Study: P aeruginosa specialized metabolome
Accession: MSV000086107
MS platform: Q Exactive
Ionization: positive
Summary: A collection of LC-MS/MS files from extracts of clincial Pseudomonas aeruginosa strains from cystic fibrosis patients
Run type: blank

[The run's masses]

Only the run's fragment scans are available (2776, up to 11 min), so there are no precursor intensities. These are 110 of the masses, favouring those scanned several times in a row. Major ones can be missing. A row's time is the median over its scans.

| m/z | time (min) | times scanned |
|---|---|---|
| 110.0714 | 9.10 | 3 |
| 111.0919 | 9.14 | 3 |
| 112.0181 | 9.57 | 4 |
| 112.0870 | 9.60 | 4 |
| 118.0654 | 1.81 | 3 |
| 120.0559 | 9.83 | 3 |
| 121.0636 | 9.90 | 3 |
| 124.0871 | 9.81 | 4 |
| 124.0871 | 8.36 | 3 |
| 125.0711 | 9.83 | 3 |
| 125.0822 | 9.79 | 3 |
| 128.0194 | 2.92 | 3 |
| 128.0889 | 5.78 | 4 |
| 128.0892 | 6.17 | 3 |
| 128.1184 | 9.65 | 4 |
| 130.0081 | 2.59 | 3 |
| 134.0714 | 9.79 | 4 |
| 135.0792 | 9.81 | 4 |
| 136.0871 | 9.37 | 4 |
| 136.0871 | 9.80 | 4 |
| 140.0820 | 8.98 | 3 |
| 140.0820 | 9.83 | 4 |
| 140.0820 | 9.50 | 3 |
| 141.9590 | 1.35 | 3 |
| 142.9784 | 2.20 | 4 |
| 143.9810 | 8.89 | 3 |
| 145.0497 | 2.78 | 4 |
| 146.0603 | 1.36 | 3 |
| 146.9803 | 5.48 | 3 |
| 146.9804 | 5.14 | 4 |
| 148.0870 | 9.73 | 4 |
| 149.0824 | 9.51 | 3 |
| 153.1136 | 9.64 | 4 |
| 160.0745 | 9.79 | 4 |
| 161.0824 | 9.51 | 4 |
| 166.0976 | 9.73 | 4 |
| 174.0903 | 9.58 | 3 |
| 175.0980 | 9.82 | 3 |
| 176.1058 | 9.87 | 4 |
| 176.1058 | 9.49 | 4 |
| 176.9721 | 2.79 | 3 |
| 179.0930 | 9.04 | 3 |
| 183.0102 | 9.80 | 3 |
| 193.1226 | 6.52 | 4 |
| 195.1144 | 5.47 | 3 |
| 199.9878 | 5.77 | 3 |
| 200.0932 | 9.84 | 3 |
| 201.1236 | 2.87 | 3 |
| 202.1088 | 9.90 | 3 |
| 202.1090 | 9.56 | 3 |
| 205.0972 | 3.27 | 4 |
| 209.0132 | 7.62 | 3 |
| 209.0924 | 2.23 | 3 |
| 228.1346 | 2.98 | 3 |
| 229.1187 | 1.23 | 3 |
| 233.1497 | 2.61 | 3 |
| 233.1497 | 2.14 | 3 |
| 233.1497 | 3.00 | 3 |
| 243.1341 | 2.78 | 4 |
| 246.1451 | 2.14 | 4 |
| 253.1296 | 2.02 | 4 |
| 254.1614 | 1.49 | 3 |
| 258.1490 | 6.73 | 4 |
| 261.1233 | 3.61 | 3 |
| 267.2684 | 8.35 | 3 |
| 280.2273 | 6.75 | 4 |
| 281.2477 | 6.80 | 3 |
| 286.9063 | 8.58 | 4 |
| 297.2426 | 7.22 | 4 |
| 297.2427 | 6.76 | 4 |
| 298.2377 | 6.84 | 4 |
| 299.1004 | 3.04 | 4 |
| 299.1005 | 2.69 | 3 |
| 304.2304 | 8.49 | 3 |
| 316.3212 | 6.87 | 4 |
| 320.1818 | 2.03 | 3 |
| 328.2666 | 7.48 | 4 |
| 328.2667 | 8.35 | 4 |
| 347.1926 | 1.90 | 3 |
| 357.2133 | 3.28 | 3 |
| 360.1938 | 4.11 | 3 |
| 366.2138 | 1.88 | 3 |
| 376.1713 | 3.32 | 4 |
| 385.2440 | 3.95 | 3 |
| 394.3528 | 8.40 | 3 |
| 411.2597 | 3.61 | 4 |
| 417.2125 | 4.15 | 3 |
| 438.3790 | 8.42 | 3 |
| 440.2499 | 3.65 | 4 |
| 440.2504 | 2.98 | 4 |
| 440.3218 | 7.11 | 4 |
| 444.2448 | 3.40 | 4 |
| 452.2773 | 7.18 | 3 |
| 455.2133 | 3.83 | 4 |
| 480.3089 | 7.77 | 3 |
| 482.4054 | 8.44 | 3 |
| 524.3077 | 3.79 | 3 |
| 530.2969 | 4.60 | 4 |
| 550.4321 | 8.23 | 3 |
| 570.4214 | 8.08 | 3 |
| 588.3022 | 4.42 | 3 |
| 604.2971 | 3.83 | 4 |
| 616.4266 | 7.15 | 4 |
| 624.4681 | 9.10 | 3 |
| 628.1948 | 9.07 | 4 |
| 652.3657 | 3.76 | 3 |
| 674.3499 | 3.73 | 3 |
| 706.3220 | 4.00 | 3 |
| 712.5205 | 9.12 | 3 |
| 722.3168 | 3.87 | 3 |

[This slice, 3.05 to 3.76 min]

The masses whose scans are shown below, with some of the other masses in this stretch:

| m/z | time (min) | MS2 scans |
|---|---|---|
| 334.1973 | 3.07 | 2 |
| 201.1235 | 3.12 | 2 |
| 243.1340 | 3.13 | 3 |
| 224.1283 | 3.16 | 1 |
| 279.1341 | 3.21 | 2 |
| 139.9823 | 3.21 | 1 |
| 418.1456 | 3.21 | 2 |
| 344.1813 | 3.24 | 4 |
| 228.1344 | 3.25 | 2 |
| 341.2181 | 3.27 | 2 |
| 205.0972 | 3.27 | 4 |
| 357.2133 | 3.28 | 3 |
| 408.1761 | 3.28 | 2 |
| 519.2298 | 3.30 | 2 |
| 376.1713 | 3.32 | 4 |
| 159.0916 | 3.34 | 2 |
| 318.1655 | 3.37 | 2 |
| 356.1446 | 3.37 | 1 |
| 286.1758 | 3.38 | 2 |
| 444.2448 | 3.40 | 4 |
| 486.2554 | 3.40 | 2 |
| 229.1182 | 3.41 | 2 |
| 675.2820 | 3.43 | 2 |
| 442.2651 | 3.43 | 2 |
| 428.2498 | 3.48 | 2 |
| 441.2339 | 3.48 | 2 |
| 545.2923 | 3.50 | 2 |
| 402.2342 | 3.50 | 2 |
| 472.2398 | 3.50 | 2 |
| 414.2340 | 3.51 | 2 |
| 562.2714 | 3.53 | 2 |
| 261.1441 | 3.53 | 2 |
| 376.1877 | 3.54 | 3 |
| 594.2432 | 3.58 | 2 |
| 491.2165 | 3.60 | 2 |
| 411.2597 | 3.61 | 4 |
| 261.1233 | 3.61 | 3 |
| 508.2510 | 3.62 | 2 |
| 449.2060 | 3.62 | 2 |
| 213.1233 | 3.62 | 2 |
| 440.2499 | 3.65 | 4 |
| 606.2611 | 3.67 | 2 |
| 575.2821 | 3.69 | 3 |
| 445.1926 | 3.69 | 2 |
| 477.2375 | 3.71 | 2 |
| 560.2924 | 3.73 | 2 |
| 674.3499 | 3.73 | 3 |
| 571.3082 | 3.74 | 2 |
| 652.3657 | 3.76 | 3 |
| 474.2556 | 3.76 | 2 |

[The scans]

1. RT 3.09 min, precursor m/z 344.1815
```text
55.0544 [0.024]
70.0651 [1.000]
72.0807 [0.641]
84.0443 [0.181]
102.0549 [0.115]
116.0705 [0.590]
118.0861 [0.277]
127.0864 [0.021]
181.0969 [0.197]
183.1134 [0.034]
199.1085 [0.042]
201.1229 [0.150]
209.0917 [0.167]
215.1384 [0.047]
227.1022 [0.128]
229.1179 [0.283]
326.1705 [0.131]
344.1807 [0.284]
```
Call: Tentatively Glu-Val-Pro, CC(C)C(NC(=O)C(N)CCC(=O)O)C(=O)N1CCCC1C(=O)O or a related isomer (C15H25N3O6, [M+H]+). Confidence 0.58. Likely class: Carboxylic acids and derivatives.
Fragment ions: 70.0651 C4H8N+; 72.0807 C4H10N+; 84.0443 C4H6NO+; 102.0549 C4H8NO2+; 116.0705 C5H10NO2+; 118.0861 C5H12NO2+; 181.0969 C9H13N2O2+; 199.1085 C9H15N2O3+; 201.1229 C9H17N2O3+; 209.0917 C10H13N2O3+; 215.1384 C10H19N2O3+; 227.1022 C10H15N2O4+; 229.1179 C10H17N2O4+; 326.1705 C15H24N3O5+ (loss of H2O); 344.1807 C15H26N3O6+ (precursor)

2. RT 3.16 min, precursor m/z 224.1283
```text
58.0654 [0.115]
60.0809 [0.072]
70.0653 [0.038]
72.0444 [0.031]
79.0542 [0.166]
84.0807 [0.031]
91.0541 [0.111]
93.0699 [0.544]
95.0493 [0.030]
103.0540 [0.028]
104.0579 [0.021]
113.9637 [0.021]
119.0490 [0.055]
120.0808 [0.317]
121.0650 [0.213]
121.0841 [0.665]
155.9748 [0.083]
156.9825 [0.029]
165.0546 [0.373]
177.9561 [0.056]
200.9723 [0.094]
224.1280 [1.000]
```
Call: Tentative composition C12H18NO3+. Confidence 0.82.
Fragment ions: 58.0654 C3H8N+; 60.0809 C3H10N+; 70.0653 C4H8N+; 72.0444 C3H6NO+; 79.0542 C6H7+; 84.0807 C5H10N+; 91.0541 C7H7+; 93.0699 C7H9+; 95.0493 C6H7O+; 103.0540 C8H7+; 119.0490 C8H7O+; 120.0808 C8H10N+; 121.0650 C8H9O+; 165.0546 C9H9O3+ (loss of C3H9N); 224.1280 C12H18NO3+ (precursor)

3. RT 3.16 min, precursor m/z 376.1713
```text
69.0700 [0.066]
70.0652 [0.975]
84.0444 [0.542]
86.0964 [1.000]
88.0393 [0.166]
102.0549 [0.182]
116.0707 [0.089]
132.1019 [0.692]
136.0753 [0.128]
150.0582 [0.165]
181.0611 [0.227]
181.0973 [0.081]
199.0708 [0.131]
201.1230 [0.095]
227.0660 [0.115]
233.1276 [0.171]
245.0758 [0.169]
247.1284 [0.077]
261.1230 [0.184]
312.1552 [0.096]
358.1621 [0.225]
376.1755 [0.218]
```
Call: Tentatively Glu-Asp-Ile, CCC(C)C(NC(=O)C(CC(=O)O)NC(=O)C(N)CCC(=O)O)C(=O)O or a related isomer (C15H25N3O8, [M+H]+). Confidence 0.52. Likely class: Polypeptides.
Fragment ions: 69.0700 C5H9+; 70.0652 C4H8N+; 84.0444 C4H6NO+; 86.0964 C5H12N+; 88.0393 C3H6NO2+; 102.0549 C4H8NO2+; 116.0707 C5H10NO2+; 132.1019 C6H14NO2+; 136.0753 C8H10NO+; 181.0611 C8H9N2O3+; 181.0973 C9H13N2O2+; 199.0708 C8H11N2O4+; 201.1230 C9H17N2O3+; 227.0660 C9H11N2O5+; 233.1276 C13H17N2O2+; 245.0758 C9H13N2O6+; 247.1284 C10H19N2O5+; 261.1230 C14H17N2O3+; 312.1552 C14H22N3O5+ (loss of CH2O2 + H2O); 376.1755 C15H26N3O8+ (precursor)
Structure candidates for C15H25N3O8 [M+H]+, most likely first: Glu-Asp-Ile, CCC(C)C(NC(=O)C(CC(=O)O)NC(=O)C(N)CCC(=O)O)C(=O)O (0.26); Glu-Asp-Leu, CC(C)CC(NC(=O)C(CC(=O)O)NC(=O)C(N)CCC(=O)O)C(=O)O (0.05); none of these (0.69)

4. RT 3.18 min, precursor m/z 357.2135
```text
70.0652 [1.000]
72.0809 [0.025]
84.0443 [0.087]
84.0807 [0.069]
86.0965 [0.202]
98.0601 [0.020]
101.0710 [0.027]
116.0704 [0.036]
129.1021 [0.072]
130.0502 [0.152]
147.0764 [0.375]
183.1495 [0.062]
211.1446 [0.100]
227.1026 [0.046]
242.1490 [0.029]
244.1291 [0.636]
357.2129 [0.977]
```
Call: Ion C16H29N4O5+, likely [M+H]+ of C16H28N4O5; structure open. Confidence 1.00.
Fragment ions: 70.0652 C4H8N+; 84.0443 C4H6NO+; 84.0807 C5H10N+; 86.0965 C5H12N+; 129.1021 C6H13N2O+; 130.0502 C5H8NO3+; 147.0764 C5H11N2O3+; 183.1495 C10H19N2O+; 211.1446 C11H19N2O2+; 227.1026 C10H15N2O4+; 244.1291 C10H18N3O4+; 357.2129 C16H29N4O5+ (precursor)
Structure candidates for C16H28N4O5 [M+H]+, most likely first: Leu-Pro-Gln, CC(C)CC(N)C(=O)N1CCCC1C(=O)NC(CCC(N)=O)C(=O)O (0.24); Ile-Pro-Gln, CCC(C)C(N)C(=O)N1CCCC1C(=O)NC(CCC(N)=O)C(=O)O (0.15); none of these (0.61)

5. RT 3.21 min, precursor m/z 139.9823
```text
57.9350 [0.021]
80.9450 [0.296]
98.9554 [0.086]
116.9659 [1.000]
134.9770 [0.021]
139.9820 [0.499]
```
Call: Reads as inorganic or metal-containing ion. Confidence 0.80.

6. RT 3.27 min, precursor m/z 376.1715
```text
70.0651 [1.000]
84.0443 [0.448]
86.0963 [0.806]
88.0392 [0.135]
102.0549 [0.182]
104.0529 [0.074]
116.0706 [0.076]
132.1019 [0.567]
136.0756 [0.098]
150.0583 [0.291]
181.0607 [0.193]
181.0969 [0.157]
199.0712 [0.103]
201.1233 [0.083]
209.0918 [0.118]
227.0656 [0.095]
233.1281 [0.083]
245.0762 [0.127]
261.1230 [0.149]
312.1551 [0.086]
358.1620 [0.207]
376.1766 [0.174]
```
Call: Tentatively Glu-Asp-Ile, CCC(C)C(NC(=O)C(CC(=O)O)NC(=O)C(N)CCC(=O)O)C(=O)O or a related isomer (C15H25N3O8, [M+H]+). Confidence 0.52. Likely class: Polypeptides.
Fragment ions: 70.0651 C4H8N+; 84.0443 C4H6NO+; 86.0963 C5H12N+; 88.0392 C3H6NO2+; 102.0549 C4H8NO2+; 116.0706 C5H10NO2+; 132.1019 C6H14NO2+; 136.0756 C8H10NO+; 181.0607 C8H9N2O3+; 181.0969 C9H13N2O2+; 199.0712 C8H11N2O4+; 201.1233 C9H17N2O3+; 209.0918 C10H13N2O3+; 227.0656 C9H11N2O5+; 233.1281 C13H17N2O2+; 245.0762 C9H13N2O6+; 261.1230 C14H17N2O3+; 312.1551 C14H22N3O5+ (loss of CH2O2 + H2O)
Structure candidates for C15H25N3O8 [M+H]+, most likely first: Glu-Asp-Ile, CCC(C)C(NC(=O)C(CC(=O)O)NC(=O)C(N)CCC(=O)O)C(=O)O (0.26); Glu-Asp-Leu, CC(C)CC(NC(=O)C(CC(=O)O)NC(=O)C(N)CCC(=O)O)C(=O)O (0.05); none of these (0.69)

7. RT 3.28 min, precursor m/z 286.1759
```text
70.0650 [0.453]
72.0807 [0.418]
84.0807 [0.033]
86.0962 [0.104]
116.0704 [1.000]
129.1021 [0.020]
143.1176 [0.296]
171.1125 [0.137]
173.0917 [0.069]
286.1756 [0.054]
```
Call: Tentatively Ala-Val-Pro, CC(N)C(=O)NC(C(=O)N1CCCC1C(=O)O)C(C)C or a related isomer (C13H23N3O4, [M+H]+). Confidence 0.52. Likely class: Carboxylic acids and derivatives.
Fragment ions: 70.0650 C4H8N+; 72.0807 C4H10N+; 86.0962 C5H12N+; 116.0704 C5H10NO2+; 143.1176 C7H15N2O+; 171.1125 C8H15N2O2+; 173.0917 C7H13N2O3+; 286.1756 C13H24N3O4+ (precursor)

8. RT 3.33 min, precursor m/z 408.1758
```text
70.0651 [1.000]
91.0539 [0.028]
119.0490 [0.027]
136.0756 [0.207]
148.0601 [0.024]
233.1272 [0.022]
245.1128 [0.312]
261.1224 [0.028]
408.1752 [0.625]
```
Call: Likely Tyr-Pro-Glu, NC(Cc1ccc(O)cc1)C(=O)N1CCCC1C(=O)NC(CCC(=O)O)C(=O)O or a close isomer (C19H25N3O7, [M+H]+). Confidence 0.77. Likely class: Polypeptides.
Fragment ions: 70.0651 C4H8N+; 136.0756 C8H10NO+; 245.1128 C10H17N2O5+; 408.1752 C19H26N3O7+ (precursor)

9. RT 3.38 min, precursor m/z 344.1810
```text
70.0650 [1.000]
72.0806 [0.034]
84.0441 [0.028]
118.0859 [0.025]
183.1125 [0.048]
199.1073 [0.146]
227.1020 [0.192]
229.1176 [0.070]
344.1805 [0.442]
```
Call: Tentatively Pro-Glu-Val, CC(C)C(NC(=O)C(CCC(=O)O)NC(=O)C1CCCN1)C(=O)O or a related isomer (C15H25N3O6, [M+H]+). Confidence 0.68. Likely class: Carboxylic acids and derivatives.
Fragment ions: 70.0650 C4H8N+; 183.1125 C9H15N2O2+; 199.1073 C9H15N2O3+; 227.1020 C10H15N2O4+; 229.1176 C10H17N2O4+; 344.1805 C15H26N3O6+ (precursor)

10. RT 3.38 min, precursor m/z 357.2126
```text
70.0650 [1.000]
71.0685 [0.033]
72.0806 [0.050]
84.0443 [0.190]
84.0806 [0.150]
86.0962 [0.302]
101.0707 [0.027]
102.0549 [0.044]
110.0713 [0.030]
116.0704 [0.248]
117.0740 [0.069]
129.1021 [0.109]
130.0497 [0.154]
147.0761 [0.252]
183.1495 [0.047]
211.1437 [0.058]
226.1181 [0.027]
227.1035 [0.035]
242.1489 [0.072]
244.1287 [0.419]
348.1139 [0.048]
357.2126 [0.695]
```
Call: Ion C16H29N4O5+, likely [M+H]+ of C16H28N4O5; structure open. Confidence 0.97.
Fragment ions: 70.0650 C4H8N+; 72.0806 C4H10N+; 84.0443 C4H6NO+; 84.0806 C5H10N+; 86.0962 C5H12N+; 102.0549 C4H8NO2+; 116.0704 C5H10NO2+; 129.1021 C6H13N2O+; 130.0497 C5H8NO3+; 147.0761 C5H11N2O3+; 183.1495 C10H19N2O+; 211.1437 C11H19N2O2+; 242.1489 C11H20N3O3+; 244.1287 C10H18N3O4+; 357.2126 C16H29N4O5+ (precursor)
Structure candidates for C16H28N4O5 [M+H]+, most likely first: Leu-Pro-Gln, CC(C)CC(N)C(=O)N1CCCC1C(=O)NC(CCC(N)=O)C(=O)O (0.15); Ile-Pro-Gln, CCC(C)C(N)C(=O)N1CCCC1C(=O)NC(CCC(N)=O)C(=O)O (0.12); none of these (0.73)

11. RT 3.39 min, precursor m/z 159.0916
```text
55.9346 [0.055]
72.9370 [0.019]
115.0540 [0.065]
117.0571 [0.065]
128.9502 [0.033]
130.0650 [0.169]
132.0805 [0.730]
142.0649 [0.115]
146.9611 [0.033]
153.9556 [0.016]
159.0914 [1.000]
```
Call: Ion C10H11N2+, likely [M+H]+ of C10H10N2; structure open. Confidence 0.81.
Fragment ions: 115.0540 C9H7+ (loss of CH4N2); 130.0650 C9H8N+ (loss of CH3N); 132.0805 C9H10N+ (loss of HCN); 142.0649 C10H8N+ (loss of NH3); 159.0914 C10H11N2+ (precursor)

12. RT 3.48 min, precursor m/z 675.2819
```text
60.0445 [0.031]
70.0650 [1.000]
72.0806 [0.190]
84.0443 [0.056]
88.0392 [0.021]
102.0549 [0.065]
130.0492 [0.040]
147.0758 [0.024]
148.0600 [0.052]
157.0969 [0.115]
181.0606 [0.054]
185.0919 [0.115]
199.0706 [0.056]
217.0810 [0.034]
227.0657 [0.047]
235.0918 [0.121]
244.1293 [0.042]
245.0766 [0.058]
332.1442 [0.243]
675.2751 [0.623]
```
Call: Low-mass fragments fit 157.0969 C7H13N2O2+, 102.0549 C4H8NO2+, 84.0443 C4H6NO+, 72.0806 C4H10N+, 70.0650 C4H8N+.

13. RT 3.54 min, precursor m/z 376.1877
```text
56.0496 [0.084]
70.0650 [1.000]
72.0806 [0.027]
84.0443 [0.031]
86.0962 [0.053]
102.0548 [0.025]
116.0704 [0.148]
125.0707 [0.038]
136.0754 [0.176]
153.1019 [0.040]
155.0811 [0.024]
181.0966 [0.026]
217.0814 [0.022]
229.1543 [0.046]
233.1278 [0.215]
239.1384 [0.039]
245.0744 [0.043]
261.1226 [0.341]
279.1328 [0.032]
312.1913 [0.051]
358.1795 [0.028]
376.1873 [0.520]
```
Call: Formula candidates: C19H26N3O5+, score 0.70. If right, neutral C19H25N3O5, [M+H]+. Assuming C19H26N3O5+: peaks explained: 261.1226 C14H17N2O3+, 233.1278 C13H17N2O2+, 229.1543 C11H21N2O3+, 153.1019 C8H13N2O+, 136.0754 C8H10NO+, 116.0704 C5H10NO2+, 86.0962 C5H12N+, 70.0650 C4H8N+, 56.0496 C3H6N+.

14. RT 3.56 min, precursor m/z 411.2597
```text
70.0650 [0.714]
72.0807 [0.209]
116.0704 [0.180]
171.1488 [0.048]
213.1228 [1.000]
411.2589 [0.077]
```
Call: Likely CC(C)C(N)C(=O)NC(C(=O)N1CCCC1C(=O)N1CCCC1C(=O)O)C(C)C or a close isomer (C20H34N4O5, [M+H]+). Confidence 0.75. Likely class: Polypeptides.
Fragment ions: 70.0650 C4H8N+; 72.0807 C4H10N+; 116.0704 C5H10NO2+; 171.1488 C9H19N2O+; 213.1228 C10H17N2O3+; 411.2589 C20H35N4O5+ (precursor)

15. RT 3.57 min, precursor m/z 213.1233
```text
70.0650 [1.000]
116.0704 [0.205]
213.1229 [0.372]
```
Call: Likely Pro-Pro, O=C(O)C1CCCN1C(=O)C1CCCN1 or a close isomer (C10H16N2O3, [M+H]+). Confidence 0.75. Likely class: Carboxylic acids and derivatives.
Fragment ions: 70.0650 C4H8N+; 116.0704 C5H10NO2+ (loss of C5H7NO); 213.1229 C10H17N2O3+ (precursor)

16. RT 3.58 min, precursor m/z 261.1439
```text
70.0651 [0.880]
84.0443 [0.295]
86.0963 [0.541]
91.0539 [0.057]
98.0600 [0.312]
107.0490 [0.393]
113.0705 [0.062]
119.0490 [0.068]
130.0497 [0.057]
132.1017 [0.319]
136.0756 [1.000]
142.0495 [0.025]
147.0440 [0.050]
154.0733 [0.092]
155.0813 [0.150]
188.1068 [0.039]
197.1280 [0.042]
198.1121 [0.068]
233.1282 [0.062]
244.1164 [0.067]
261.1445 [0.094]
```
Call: Tentatively gamma-Glutamylleucine, CC(C)CC(NC(=O)CCC(N)C(=O)O)C(=O)O or a related isomer (C11H20N2O5, [M+H]+). Confidence 0.67. Likely class: Carboxylic acids and derivatives.
Fragment ions: 70.0651 C4H8N+; 84.0443 C4H6NO+; 86.0963 C5H12N+; 91.0539 C7H7+; 98.0600 C5H8NO+; 107.0490 C7H7O+; 113.0705 C5H9N2O+; 119.0490 C8H7O+; 130.0497 C5H8NO3+; 132.1017 C6H14NO2+; 136.0756 C8H10NO+; 147.0440 C9H7O2+; 155.0813 C7H11N2O2+; 197.1280 C10H17N2O2+ (loss of CH2O2 + H2O); 198.1121 C10H16NO3+ (loss of CH5NO2); 261.1445 C11H21N2O5+ (precursor)
Structure candidates for C11H20N2O5 [M+H]+, most likely first: gamma-Glutamylleucine, CC(C)CC(NC(=O)CCC(N)C(=O)O)C(=O)O (0.22); gamma-Glu-Ile, CCC(C)C(NC(=O)CCC(N)C(=O)O)C(=O)O (0.05); none of these (0.73)

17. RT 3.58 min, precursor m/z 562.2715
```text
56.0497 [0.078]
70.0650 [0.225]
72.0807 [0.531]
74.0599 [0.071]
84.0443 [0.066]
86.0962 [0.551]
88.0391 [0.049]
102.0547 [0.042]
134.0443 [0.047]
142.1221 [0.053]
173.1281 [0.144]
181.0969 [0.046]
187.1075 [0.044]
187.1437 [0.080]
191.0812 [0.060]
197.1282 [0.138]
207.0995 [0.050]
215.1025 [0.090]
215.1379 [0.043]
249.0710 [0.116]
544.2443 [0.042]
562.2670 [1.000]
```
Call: Low-mass fragments fit 173.1281 C8H17N2O2+, 142.1221 C8H16NO+, 102.0547 C4H8NO2+, 88.0391 C3H6NO2+, 86.0962 C5H12N+, 84.0443 C4H6NO+, 74.0599 C3H8NO+, 72.0807 C4H10N+, 70.0650 C4H8N+, 56.0497 C3H6N+. Formula candidates: C23H40N5O11+, score 0.29.

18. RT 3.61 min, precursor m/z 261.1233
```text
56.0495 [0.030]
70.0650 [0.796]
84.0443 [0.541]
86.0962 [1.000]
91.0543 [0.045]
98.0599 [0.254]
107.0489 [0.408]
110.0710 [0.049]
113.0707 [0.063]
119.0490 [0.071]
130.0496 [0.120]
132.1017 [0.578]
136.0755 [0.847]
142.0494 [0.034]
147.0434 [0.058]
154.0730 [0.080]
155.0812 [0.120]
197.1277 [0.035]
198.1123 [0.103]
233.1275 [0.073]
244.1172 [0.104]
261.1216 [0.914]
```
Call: Formula candidates: C14H17N2O3+, score 0.80. Assuming C14H17N2O3+: fragments: 233.1275 C13H17N2O2+, 155.0812 C7H11N2O2+, 147.0434 C9H7O2+, 136.0755 C8H10NO+, 130.0496 C5H8NO3+, 119.0490 C8H7O+, 113.0707 C5H9N2O+, 107.0489 C7H7O+, 98.0599 C5H8NO+, 91.0543 C7H7+, 86.0962 C5H12N+, 84.0443 C4H6NO+, 70.0650 C4H8N+. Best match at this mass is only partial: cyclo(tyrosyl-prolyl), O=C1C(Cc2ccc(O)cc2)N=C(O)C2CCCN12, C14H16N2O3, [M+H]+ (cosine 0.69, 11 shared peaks). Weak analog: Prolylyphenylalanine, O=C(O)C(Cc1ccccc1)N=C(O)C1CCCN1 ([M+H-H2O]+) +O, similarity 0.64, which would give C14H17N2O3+.

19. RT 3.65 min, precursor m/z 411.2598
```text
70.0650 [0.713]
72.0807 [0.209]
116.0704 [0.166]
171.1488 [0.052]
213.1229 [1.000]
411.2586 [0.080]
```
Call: Likely CC(C)C(N)C(=O)NC(C(=O)N1CCCC1C(=O)N1CCCC1C(=O)O)C(C)C or a close isomer (C20H34N4O5, [M+H]+). Confidence 0.75. Likely class: Polypeptides.
Fragment ions: 70.0650 C4H8N+; 72.0807 C4H10N+; 116.0704 C5H10NO2+; 171.1488 C9H19N2O+; 213.1229 C10H17N2O3+; 411.2586 C20H35N4O5+ (precursor)

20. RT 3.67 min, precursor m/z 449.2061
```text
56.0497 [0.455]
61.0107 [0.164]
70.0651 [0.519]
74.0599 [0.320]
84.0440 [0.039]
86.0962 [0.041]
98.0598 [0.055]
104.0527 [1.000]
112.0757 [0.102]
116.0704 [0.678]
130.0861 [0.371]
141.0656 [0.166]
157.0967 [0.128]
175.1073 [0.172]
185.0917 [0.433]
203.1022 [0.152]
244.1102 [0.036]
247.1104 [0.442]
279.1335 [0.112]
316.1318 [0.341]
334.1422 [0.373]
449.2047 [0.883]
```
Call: Tentatively CSCCC(NC(=O)C(NC(=O)C(N)C(C)O)C(C)O)C(=O)N1CCCC1C(=O)O or a related isomer (C18H32N4O7S, [M+H]+). Confidence 0.55. Likely class: Carboxylic acids and derivatives.
Fragment ions: 56.0497 C3H6N+; 61.0107 C2H5S+; 70.0651 C4H8N+; 74.0599 C3H8NO+; 86.0962 C5H12N+; 98.0598 C5H8NO+; 104.0527 C4H10NS+; 112.0757 C6H10NO+; 116.0704 C5H10NO2+; 130.0861 C6H12NO2+; 141.0656 C6H9N2O2+; 157.0967 C7H13N2O2+; 175.1073 C7H15N2O3+; 185.0917 C8H13N2O3+; 203.1022 C8H15N2O4+; 247.1104 C10H19N2O3S+; 279.1335 C14H19N2O4+; 316.1318 C13H22N3O4S+; 334.1422 C13H24N3O5S+; 449.2047 C18H33N4O7S+ (precursor)

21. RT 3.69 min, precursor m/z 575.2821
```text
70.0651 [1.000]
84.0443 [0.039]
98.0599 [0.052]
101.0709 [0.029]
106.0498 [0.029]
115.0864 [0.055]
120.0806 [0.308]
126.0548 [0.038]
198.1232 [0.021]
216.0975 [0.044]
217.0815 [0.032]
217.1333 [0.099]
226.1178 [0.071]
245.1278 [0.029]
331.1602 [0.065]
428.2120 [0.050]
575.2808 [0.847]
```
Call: Likely NC(=O)CCC(NC(=O)C1CCCN1C(=O)C1CCCN1C(=O)C(N)Cc1ccccc1)C(=O)NC(CO)C(=O)O or a close isomer (C27H38N6O8, [M+H]+). Confidence 0.73. Likely class: Polypeptides.
Fragment ions: 70.0651 C4H8N+; 98.0599 C5H8NO+; 115.0864 C5H11N2O+; 120.0806 C8H10N+; 216.0975 C8H14N3O4+; 217.1333 C13H17N2O+; 226.1178 C10H16N3O3+; 331.1602 C13H23N4O6+; 575.2808 C27H39N6O8+ (precursor)

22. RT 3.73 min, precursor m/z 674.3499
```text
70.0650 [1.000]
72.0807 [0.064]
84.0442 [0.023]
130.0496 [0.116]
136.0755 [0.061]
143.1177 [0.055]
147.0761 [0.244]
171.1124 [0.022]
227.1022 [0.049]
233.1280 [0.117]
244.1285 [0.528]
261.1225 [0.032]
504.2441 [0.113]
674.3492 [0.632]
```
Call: Ion C30H49N7NaO9+, likely [M+Na]+ of C30H49N7O9; structure open. This ion alone may not settle the call. Confidence 0.86.
Fragment ions: 70.0650 C4H8N+; 72.0807 C4H10N+; 130.0496 C5H8NO3+; 136.0755 C8H10NO+; 143.1177 C7H15N2O+; 147.0761 C5H11N2O3+; 233.1280 C13H17N2O2+; 674.3492 C30H49N7NaO9+ (precursor)

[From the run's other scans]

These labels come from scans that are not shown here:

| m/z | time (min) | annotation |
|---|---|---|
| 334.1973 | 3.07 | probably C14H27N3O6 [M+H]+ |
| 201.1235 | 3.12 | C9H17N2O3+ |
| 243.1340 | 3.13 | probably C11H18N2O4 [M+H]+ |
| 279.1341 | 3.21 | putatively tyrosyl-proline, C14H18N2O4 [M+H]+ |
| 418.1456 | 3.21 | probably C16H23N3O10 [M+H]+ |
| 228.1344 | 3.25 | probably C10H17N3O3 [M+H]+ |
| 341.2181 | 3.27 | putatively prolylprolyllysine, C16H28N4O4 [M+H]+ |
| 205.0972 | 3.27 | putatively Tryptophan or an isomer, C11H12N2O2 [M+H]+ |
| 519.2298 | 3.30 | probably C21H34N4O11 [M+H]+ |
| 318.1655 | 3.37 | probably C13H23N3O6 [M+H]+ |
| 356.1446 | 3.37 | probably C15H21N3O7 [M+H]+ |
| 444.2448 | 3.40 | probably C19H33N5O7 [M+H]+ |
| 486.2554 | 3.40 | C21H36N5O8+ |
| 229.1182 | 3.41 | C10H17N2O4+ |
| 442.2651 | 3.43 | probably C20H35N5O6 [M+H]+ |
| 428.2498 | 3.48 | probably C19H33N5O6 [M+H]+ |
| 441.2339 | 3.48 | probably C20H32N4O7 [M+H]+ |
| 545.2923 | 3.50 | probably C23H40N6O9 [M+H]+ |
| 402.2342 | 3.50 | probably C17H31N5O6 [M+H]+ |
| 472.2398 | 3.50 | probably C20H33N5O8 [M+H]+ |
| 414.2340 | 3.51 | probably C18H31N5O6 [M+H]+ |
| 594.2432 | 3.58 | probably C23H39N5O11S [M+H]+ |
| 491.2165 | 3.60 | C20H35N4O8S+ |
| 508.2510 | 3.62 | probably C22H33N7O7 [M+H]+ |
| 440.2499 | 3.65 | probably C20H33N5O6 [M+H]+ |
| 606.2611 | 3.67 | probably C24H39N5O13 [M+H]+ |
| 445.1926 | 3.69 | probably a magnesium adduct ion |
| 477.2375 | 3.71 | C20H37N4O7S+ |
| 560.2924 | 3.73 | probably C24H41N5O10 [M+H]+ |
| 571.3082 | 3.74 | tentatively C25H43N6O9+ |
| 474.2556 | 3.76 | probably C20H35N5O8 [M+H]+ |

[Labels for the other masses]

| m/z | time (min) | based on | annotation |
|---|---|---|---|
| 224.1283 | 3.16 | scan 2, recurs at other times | tentatively C12H18NO3+ (perhaps background, or a peak's tail) |
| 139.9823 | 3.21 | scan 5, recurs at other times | probably an inorganic or metal-containing ion (perhaps background, or a peak's tail) |
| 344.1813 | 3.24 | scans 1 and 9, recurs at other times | tentatively Glu-Val-Pro or an isomer, C15H25N3O6 [M+H]+ (perhaps background, or a peak's tail) |
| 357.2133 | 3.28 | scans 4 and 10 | probably C16H28N4O5 [M+H]+ |
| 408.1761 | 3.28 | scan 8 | likely Tyr-Pro-Glu or an isomer, C19H25N3O7 [M+H]+ |
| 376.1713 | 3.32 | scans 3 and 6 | tentatively Glu-Asp-Ile or an isomer, C15H25N3O8 [M+H]+ |
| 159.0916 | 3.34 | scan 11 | probably C10H10N2 [M+H]+ |
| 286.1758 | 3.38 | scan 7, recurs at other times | tentatively Ala-Val-Pro or an isomer, C13H23N3O4 [M+H]+ (perhaps background, or a peak's tail) |
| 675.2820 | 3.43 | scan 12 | unknown |
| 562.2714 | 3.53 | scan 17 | unknown |
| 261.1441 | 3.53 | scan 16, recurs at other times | tentatively gamma-Glutamylleucine or an isomer, C11H20N2O5 [M+H]+ (perhaps background, or a peak's tail) |
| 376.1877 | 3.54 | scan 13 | unknown |
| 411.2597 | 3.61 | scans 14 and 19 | likely CC(C)C(N)C(=O)NC(C(=O)N1CCCC1C(=O)N1CCCC1C(=O)O)C(C)C or an isomer, C20H34N4O5 [M+H]+ |
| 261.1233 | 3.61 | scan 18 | unknown |
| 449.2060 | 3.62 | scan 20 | tentatively CSCCC(NC(=O)C(NC(=O)C(N)C(C)O)C(C)O)C(=O)N1CCCC1C(=O)O or an isomer, C18H32N4O7S [M+H]+ |
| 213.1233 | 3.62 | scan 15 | likely Pro-Pro or an isomer, C10H16N2O3 [M+H]+ |
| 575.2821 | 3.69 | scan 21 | likely NC(=O)CCC(NC(=O)C1CCCN1C(=O)C1CCCN1C(=O)C(N)Cc1ccccc1)C(=O)NC(CO)C(=O)O or an isomer, C27H38N6O8 [M+H]+ |
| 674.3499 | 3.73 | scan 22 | probably C30H49N7O9 [M+Na]+ |
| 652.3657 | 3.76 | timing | probably [M+H]+ of the molecule that gives 674.3499 (C30H49N7O9) |

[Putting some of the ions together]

- At 3.73 min, 2 masses probably come from one molecule, C30H49N7O9: 674.3499 [M+Na]+ and 652.3657 [M+H]+.